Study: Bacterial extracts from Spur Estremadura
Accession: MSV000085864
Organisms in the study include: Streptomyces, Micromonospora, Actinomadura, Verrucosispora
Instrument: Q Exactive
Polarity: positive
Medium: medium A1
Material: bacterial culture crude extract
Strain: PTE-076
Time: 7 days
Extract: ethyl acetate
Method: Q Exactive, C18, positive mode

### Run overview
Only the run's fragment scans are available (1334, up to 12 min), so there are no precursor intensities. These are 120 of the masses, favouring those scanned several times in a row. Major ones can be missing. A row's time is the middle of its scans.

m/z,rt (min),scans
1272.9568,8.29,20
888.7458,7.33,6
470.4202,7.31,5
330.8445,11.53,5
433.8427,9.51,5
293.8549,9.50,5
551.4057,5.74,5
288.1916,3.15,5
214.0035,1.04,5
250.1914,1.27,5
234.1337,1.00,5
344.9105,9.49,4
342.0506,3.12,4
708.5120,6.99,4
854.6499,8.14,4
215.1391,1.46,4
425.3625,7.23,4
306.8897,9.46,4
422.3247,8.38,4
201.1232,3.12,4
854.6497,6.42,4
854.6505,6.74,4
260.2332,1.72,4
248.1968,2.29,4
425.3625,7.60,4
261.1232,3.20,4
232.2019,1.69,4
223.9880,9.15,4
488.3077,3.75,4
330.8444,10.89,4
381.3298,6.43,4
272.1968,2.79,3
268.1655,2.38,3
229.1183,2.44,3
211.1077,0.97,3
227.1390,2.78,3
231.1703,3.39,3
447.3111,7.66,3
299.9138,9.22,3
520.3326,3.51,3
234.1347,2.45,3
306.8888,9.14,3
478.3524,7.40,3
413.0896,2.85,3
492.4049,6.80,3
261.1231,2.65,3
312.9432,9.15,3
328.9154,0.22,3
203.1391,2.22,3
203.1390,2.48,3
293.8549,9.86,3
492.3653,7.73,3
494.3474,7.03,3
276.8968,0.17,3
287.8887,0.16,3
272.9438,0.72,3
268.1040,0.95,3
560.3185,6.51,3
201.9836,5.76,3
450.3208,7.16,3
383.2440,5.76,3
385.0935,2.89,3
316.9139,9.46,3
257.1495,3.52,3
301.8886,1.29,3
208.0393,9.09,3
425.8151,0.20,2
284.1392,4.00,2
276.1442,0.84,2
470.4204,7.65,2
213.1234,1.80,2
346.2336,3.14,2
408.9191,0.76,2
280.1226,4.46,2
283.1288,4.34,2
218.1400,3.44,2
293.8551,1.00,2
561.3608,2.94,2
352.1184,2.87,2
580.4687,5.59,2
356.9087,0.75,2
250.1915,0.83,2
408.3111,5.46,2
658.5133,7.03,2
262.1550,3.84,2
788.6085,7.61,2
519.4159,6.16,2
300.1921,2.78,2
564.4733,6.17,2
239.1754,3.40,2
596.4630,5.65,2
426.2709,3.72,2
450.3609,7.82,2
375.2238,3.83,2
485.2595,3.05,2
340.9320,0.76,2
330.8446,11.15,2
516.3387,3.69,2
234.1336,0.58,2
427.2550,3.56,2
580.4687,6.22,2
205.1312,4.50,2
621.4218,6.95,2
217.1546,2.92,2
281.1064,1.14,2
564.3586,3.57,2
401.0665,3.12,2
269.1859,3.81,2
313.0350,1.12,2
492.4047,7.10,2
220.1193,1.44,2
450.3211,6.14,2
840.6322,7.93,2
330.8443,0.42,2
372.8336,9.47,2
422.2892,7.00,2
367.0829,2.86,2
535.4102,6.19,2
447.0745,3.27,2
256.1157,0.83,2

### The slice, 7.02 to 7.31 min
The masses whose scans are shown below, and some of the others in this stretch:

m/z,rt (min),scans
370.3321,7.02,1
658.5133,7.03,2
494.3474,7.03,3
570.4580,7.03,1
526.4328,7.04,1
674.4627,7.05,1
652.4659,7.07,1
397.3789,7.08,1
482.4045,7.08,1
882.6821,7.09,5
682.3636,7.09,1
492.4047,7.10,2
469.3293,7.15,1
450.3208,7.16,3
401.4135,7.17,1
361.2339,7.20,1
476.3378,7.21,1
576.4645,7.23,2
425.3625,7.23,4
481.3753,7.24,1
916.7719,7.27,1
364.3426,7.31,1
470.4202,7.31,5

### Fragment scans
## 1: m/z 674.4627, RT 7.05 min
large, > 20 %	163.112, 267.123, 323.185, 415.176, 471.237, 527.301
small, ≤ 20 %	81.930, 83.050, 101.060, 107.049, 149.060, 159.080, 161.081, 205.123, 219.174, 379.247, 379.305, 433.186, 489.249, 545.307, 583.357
[M+NH4]+ of C39H60O8, probably CC(C)(C)c1cc(CCC(=O)OCC(CO)(CO)COC(=O)CCc2cc(C(C)(C)C)c(O)c(C(C)(C)C)c2)cc(C(C)(C)C)c1O. (p = 0.77).
Fragment ions: 83.050 = C5H7O+; 101.060 = C5H9O2+; 107.049 = C7H7O+ hydroxybenzyl; 149.060 = C9H9O2+; 161.081 = C7H13O4+; 163.112 = C11H15O+; 219.174 = C15H23O+ (*Cc1cc(C(C)(C)C)c(O)c(C(C)(C)C)c1); 267.123 = C14H19O5+; 323.185 = C18H27O5+; 379.247 = C22H35O5+; 433.186 = C23H29O8+; 489.249 = C27H37O8+ (loss of C12H27N)
Ranked candidates for C39H60O8 [M+NH4]+: CC(C)(C)c1cc(CCC(=O)OCC(CO)(CO)COC(=O)CCc2cc(C(C)(C)C)c(O)c(C(C)(C)C)c2)cc(C(C)(C)C)c1O, p=0.77; none of these, p=0.23

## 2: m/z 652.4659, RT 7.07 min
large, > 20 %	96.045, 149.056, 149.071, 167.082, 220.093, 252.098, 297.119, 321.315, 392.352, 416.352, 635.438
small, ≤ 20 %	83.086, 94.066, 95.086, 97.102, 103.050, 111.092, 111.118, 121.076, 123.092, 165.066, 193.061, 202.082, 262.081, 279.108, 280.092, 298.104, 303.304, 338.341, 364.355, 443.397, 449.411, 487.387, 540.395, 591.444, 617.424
Low-mass fragments fit 167.082 C8H11N2O2+, 123.092 C7H11N2+, 121.076 C7H9N2+, 111.092 C6H11N2+, 103.050 C3H7N2O2+, 97.102 C7H13+, 96.045 C5H6NO+, 95.086 C7H11+, 94.066 C6H8N+, 83.086 C6H11+. Candidate ion formulas, none certain: C34H62N5O7+, score 0.30. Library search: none.

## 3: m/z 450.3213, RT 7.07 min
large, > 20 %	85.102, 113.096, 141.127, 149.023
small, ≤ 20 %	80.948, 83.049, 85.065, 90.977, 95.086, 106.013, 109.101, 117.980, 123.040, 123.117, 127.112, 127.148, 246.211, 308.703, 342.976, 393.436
Ion C26H44NO5+, likely [M+NH4]+ of C26H40O5; structure open. (p = 0.83). Class: Benzene and substituted derivatives.
Fragment ions: 85.065 = C5H9O+; 85.102 = C6H13+; 95.086 = C7H11+; 109.101 = C8H13+; 113.096 = C7H13O+; 123.117 = C9H15+; 127.112 = C8H15O+; 127.148 = C9H19+; 141.127 = C9H17O+; 149.023 = C8H5O3+

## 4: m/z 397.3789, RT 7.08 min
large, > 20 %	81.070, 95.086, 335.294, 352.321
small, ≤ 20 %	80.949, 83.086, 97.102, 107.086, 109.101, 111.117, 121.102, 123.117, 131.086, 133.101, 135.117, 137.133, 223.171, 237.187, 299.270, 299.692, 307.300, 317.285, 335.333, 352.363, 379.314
Precursor loses C2H7N to 352.321. Low-mass fragments fit 137.133 C10H17+, 135.117 C10H15+, 123.117 C9H15+, 121.102 C9H13+, 109.101 C8H13+, 107.086 C8H11+, 95.086 C7H11+, 83.086 C6H11+, 81.070 C6H9+. Candidate ion formulas, none certain: C24H49N2O2+, score 0.35. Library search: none.

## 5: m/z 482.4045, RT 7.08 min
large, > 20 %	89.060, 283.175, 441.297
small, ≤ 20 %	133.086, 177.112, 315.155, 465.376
Ion C25H56NO7+, likely [M+NH4]+ of C25H52O7; structure open. Much of the strong signal is not assigned to this ion.

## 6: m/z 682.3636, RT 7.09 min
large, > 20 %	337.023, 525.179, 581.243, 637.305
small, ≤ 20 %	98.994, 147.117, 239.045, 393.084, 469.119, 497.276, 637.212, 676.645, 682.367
Precursor loses C2H7N to 637.305. Low-mass fragments fit 147.117 C11H15+. No formula scored well. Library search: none.

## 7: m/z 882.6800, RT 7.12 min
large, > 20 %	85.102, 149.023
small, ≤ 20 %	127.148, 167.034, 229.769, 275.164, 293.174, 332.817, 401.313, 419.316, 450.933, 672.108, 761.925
Low-mass fragments fit 127.148 C9H19+, 85.102 C6H13+. No formula scored well. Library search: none.

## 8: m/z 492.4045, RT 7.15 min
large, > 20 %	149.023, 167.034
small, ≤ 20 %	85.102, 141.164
Ion C30H54NO4+, likely [M+NH4]+ of C30H50O4; structure open. (p = 0.93). Class: Benzene and substituted derivatives.
Fragment ions: 85.102 = C6H13+; 149.023 = C8H5O3+; 167.034 = C8H7O4+
Ranked candidates for C30H50O4 [M+NH4]+: Diundecyl phthalate, CCCCCCCCCCCOC(=O)c1ccccc1C(=O)OCCCCCCCCCCC, p=0.04; bis(9-methyldecyl) benzene-1,4-dicarboxylate, CC(C)CCCCCCCCOC(=O)c1ccc(C(=O)OCCCCCCCCC(C)C)cc1, p=0.03; CCCCCCCCCCCCOC(=O)c1ccc(C(=O)OCCCCCCCCCC)cc1 (in silico), p=0.03; none of these, p=0.90

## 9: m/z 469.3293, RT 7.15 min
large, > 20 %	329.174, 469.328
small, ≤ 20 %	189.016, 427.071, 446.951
Ion formula C28H46NaO4+; adduct and structure open. A better scan would help confirm this.

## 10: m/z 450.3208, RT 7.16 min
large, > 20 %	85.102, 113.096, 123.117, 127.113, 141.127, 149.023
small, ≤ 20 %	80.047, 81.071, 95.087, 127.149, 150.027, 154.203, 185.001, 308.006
Ion C26H44NO5+, likely [M+NH4]+ of C26H40O5; structure open. (p = 0.92).
Fragment ions: 81.071 = C6H9+; 85.102 = C6H13+; 95.087 = C7H11+; 113.096 = C7H13O+; 123.117 = C9H15+; 127.113 = C8H15O+; 127.149 = C9H19+; 141.127 = C9H17O+; 149.023 = C8H5O3+

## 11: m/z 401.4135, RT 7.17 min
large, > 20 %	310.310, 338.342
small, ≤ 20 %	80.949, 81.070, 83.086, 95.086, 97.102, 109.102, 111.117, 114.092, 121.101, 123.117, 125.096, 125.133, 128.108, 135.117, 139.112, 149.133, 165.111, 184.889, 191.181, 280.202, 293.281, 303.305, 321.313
Low-mass fragments fit 135.117 C10H15+, 111.117 C8H15+, 97.102 C7H13+, 95.086 C7H11+, 81.070 C6H9+. No formula scored well. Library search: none.

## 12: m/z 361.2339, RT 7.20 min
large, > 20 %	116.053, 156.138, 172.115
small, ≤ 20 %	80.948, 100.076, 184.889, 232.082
Best ion formula, uncertain: C18H37N2OS2+. (p = 0.57).
Fragment ions: 116.053 = C5H10NS+; 156.138 = C9H18NO+; 172.115 = C9H18NS+ (loss of C9H19NOS)
Ranked candidates for C18H36N2OS2 [M+H]+: CCCCN(CCCC)C(=S)OC(=S)N(CCCC)CCCC (in silico), p=0.14; none of these, p=0.86

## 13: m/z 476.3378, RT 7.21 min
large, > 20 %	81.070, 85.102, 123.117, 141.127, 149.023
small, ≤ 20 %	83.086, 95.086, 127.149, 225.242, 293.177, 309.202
Candidate ion formulas, none certain: C28H46NO5+, score 0.82. Under C28H46NO5+: fragments: 149.023 C8H5O3+, 141.127 C9H17O+, 127.149 C9H19+, 123.117 C9H15+, 85.102 C6H13+, 83.086 C6H11+, 81.070 C6H9+. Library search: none.

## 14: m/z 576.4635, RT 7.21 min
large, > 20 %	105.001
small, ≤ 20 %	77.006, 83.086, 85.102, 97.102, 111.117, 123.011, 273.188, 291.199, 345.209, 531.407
Ion C32H66NO5S+, likely [M+NH4]+ of C32H62O5S; structure open. (p = 0.94). Class: Carboxylic acids and derivatives.
Fragment ions: 77.006 = C2H5OS+; 85.102 = C6H13+; 97.102 = C7H13+; 105.001 = C3H5O2S+; 111.117 = C8H15+; 123.011 = C3H7O3S+; 273.188 = C15H29O2S+; 291.199 = C15H31O3S+; 531.407 = C30H59O5S+ (loss of C2H7N)

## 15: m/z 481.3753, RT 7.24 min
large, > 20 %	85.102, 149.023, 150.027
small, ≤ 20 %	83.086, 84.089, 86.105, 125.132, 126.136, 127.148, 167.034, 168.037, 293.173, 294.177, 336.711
Low-mass fragments fit 127.148 C9H19+, 125.132 C9H17+, 85.102 C6H13+, 83.086 C6H11+. No formula scored well. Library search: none.

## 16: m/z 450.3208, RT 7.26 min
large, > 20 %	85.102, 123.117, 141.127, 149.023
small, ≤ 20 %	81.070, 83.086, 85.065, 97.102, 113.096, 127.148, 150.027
Ion formula C26H44NO5+; adduct and structure open. (p = 0.97).
Fragment ions: 81.070 = C6H9+; 85.102 = C6H13+; 123.117 = C9H15+; 127.148 = C9H19+; 141.127 = C9H17O+; 149.023 = C8H5O3+

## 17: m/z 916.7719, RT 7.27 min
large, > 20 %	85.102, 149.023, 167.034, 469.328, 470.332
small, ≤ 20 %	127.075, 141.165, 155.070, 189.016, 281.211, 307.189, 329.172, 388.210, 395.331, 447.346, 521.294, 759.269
Low-mass fragments fit 155.070 C8H11O3+, 85.102 C6H13+. No formula scored well. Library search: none.

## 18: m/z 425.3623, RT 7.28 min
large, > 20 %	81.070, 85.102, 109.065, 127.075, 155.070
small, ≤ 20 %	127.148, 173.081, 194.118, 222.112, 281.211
[M+H]+ of C26H48O4, probably DINCH, CC(C)CCCCCCOC(=O)C1CCCCC1C(=O)OCCCCCCC(C)C. (p = 0.82).
Fragment ions: 81.070 = C6H9+; 85.102 = C6H13+ (*CCCC(C)C); 109.065 = C7H9O+; 127.075 = C7H11O2+; 127.148 = C9H19+ (*CCCCCCC(C)C); 155.070 = C8H11O3+; 173.081 = C8H13O4+
Ranked candidates for C26H48O4 [M+H]+: DINCH, CC(C)CCCCCCOC(=O)C1CCCCC1C(=O)OCCCCCCC(C)C, p=0.82; dinonyl cyclohexane-1,2-dicarboxylate, CCCCCCCCCOC(=O)C1CCCCC1C(=O)OCCCCCCCCC, p=0.04; none of these, p=0.14

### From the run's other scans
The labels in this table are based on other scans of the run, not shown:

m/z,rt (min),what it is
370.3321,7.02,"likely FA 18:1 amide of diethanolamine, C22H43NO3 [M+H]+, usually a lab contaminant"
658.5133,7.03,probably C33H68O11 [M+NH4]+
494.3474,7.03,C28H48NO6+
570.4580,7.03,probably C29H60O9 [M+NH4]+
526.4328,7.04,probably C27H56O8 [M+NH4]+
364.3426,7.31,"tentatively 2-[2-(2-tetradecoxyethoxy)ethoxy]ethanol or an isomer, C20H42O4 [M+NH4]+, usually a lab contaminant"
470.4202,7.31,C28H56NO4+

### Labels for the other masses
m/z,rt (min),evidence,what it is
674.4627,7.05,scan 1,"likely CC(C)(C)c1cc(CCC(=O)OCC(CO)(CO)COC(=O)CCc2cc(C(C)(C)C)c(O)c(C(C)(C)C)c2)cc(C(C)(C)C)c1O, C39H60O8 [M+NH4]+, usually a lab contaminant"
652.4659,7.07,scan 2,unlabelled
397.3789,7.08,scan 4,unlabelled
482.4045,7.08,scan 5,probably C25H52O7 [M+NH4]+ (the spectrum may be mixed)
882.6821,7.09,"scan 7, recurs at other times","unlabelled (perhaps background, or a peak's tail)"
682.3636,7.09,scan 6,unlabelled
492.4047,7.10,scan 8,probably C30H50O4 [M+NH4]+
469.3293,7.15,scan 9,probably C28H46NaO4+
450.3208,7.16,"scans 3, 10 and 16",probably C26H40O5 [M+NH4]+
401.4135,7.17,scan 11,unlabelled
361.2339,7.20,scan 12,tentatively C18H37N2OS2+
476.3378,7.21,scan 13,unlabelled
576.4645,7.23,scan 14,probably C32H62O5S [M+NH4]+
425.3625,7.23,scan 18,"likely DINCH, C26H48O4 [M+H]+, usually a lab contaminant"
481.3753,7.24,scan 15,unlabelled
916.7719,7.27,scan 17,unlabelled